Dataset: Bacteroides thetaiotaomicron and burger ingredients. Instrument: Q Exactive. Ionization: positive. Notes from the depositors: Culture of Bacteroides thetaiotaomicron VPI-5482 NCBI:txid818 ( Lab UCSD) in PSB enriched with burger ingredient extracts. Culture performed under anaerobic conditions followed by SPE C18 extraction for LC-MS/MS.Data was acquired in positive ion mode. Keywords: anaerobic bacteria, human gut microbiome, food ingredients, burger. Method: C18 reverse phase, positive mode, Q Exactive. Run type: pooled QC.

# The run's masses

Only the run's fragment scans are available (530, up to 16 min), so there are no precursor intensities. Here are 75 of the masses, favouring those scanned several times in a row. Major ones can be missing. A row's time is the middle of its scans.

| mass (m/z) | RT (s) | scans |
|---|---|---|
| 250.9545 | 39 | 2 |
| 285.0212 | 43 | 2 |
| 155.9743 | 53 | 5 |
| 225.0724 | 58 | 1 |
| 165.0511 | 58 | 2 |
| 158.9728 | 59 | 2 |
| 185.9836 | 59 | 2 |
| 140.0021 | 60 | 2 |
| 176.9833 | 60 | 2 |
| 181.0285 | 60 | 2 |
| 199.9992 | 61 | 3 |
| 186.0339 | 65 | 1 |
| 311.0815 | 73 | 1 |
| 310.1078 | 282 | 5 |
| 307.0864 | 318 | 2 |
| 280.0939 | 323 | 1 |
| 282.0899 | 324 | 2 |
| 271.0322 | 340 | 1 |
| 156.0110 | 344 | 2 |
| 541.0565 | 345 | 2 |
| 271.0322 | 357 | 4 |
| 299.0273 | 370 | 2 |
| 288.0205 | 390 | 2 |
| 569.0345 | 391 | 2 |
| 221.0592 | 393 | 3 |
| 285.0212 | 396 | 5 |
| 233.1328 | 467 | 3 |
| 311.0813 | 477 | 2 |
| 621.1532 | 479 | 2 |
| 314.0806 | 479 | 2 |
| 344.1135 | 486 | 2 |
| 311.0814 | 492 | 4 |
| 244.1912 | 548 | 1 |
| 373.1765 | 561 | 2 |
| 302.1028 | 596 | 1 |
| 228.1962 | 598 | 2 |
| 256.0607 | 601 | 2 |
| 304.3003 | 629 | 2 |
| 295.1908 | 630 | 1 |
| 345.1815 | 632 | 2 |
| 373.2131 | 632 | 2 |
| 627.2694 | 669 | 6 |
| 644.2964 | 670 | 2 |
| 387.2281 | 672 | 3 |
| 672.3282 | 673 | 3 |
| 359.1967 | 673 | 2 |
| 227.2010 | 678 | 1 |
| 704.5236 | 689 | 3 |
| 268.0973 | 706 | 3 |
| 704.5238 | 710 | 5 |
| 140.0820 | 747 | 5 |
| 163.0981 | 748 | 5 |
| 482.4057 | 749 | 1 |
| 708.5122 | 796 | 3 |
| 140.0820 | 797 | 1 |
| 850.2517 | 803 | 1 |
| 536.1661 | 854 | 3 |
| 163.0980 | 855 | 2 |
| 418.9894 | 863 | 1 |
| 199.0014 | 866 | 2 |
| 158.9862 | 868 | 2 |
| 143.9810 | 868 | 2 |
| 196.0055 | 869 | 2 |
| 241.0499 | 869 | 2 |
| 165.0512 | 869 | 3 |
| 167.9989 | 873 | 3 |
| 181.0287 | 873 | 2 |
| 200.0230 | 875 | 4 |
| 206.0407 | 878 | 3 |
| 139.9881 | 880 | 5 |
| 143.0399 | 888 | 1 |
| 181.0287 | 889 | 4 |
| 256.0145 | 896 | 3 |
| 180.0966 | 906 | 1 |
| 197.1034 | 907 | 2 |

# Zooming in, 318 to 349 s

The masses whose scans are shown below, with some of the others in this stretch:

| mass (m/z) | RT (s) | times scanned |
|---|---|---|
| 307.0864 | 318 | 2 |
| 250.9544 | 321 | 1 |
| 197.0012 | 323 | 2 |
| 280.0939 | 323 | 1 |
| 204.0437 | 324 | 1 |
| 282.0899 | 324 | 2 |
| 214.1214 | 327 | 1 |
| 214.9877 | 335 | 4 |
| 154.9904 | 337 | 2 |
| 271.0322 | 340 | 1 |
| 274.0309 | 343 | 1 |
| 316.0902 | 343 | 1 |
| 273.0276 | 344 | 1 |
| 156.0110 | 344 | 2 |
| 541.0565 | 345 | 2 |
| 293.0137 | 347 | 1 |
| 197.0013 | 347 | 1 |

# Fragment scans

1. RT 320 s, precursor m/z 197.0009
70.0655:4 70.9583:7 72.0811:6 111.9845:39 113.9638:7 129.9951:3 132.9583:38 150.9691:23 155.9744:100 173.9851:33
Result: Reads as inorganic or metal-containing ion.

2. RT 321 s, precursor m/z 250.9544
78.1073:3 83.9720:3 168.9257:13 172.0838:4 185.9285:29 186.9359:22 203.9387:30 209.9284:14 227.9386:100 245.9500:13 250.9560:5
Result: Reads as inorganic or metal-containing ion.

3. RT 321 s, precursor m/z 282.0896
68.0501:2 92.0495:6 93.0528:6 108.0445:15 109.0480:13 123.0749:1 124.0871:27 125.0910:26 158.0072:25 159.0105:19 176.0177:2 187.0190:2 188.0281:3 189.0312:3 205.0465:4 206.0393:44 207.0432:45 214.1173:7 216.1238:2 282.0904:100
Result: Low-mass fragments fit 124.0871 C6H10N3+, 108.0445 C6H6NO+, 92.0495 C6H6N+. No formula scored well. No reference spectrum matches.

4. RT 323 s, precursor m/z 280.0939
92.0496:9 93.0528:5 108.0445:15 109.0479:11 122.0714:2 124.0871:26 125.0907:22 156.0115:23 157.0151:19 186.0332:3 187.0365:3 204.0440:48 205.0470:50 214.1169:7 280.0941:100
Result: Low-mass fragments fit 124.0871 C6H10N3+, 108.0445 C6H6NO+, 92.0496 C6H6N+. No formula scored well. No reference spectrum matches.

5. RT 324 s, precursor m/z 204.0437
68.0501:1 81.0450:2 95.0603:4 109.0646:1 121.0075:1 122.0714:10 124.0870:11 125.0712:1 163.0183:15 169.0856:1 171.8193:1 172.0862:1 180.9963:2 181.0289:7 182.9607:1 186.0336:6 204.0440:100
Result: Best ion formula, uncertain: C6H10N3O3S+.
Annotated peaks: m/z 204.0440 C6H10N3O3S+ (precursor); m/z 186.0336 C6H8N3O2S+; m/z 163.0183 C4H7N2O3S+; m/z 125.0712 C6H9N2O+; m/z 124.0870 C6H10N3+; m/z 122.0714 C6H8N3+; m/z 121.0075 C2H5N2O2S+; m/z 95.0603 C5H7N2+; m/z 81.0450 C4H5N2+; m/z 68.0501 C4H6N+

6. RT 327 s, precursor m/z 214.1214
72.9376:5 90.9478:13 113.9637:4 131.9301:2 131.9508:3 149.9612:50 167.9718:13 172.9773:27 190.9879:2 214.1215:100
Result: Reads as inorganic or metal-containing ion.

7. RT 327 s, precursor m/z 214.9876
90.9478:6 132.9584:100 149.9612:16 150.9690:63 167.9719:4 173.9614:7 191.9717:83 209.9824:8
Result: Reads as inorganic or metal-containing ion.

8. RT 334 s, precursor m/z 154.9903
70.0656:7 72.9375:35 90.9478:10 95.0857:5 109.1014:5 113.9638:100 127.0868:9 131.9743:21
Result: Reads as inorganic or metal-containing ion.

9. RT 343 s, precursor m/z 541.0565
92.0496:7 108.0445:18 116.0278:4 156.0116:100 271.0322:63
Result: Possibly a dimer of the ion at 271.0322. Low-mass fragments fit 108.0445 C6H6NO+, 92.0496 C6H6N+. No formula scored well. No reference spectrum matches.

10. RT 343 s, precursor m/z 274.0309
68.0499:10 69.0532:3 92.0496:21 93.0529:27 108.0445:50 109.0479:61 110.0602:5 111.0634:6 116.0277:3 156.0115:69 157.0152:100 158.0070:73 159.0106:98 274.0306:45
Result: Low-mass fragments fit 108.0445 C6H6NO+, 92.0496 C6H6N+, 68.0499 C4H6N+. No formula scored well. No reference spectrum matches.

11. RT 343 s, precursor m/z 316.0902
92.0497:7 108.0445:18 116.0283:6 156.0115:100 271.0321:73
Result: Mass differences fit C2H7N to 271.0321. Low-mass fragments fit 108.0445 C6H6NO+, 92.0497 C6H6N+. No formula scored well. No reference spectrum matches.

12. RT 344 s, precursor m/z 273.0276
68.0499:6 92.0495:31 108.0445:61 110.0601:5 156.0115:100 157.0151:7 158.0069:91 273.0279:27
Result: Low-mass fragments fit 110.0601 C6H8NO+, 108.0445 C6H6NO+, 92.0495 C6H6N+, 68.0499 C4H6N+. No formula scored well. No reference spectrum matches.

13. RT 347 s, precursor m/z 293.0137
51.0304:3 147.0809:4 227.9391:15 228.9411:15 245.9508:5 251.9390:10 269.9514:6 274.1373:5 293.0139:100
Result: Composition C9H10N4NaO2S2+; not identified further. Another ion of the same compound would help confirm this.

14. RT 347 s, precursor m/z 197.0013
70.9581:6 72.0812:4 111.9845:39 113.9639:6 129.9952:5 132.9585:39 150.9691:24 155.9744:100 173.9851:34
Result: Reads as inorganic or metal-containing ion.

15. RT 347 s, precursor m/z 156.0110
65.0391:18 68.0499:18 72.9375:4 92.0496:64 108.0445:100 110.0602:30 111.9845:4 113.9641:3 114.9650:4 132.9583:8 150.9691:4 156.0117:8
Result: [M+H-H2O]+ of C6H7NO3S; best candidate, uncertain: Sulfanilic acid, Nc1ccc(S(=O)(=O)O)cc1. Likely class: Benzene and substituted derivatives.
Possible structures for C6H7NO3S [M+H-H2O]+ (probability): Sulfanilic acid, Nc1ccc(S(=O)(=O)O)cc1: 0.53; other: 0.47
Annotated peaks: m/z 156.0117 C6H6NO2S+ (precursor); m/z 108.0445 C6H6NO+; m/z 92.0496 C6H6N+; m/z 68.0499 C4H6N+; m/z 65.0391 C5H5+

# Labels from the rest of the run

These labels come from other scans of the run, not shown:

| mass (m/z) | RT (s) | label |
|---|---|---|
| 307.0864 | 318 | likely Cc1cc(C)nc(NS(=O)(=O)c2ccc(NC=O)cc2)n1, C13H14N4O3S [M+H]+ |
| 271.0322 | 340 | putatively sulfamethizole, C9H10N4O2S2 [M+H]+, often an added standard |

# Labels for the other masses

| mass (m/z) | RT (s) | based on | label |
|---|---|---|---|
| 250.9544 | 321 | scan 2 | probably an inorganic or metal-containing ion |
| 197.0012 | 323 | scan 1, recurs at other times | probably an inorganic or metal-containing ion (perhaps background, or a peak's tail) |
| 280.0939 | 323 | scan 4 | unknown |
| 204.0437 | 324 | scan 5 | tentatively C6H10N3O3S+ |
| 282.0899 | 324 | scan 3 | unknown |
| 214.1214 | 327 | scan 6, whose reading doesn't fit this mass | unknown |
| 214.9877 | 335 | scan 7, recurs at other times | probably an inorganic or metal-containing ion (perhaps background, or a peak's tail) |
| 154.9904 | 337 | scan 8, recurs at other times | probably an inorganic or metal-containing ion (perhaps background, or a peak's tail) |
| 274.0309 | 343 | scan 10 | unknown |
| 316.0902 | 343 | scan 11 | unknown |
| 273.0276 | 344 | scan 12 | unknown |
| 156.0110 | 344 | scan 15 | tentatively Sulfanilic acid, C6H7NO3S [M+H-H2O]+, usually a lab contaminant |
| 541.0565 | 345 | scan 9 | unknown |
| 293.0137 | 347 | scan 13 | probably C9H10N4NaO2S2+ |
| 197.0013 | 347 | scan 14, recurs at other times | probably an inorganic or metal-containing ion (perhaps background, or a peak's tail) |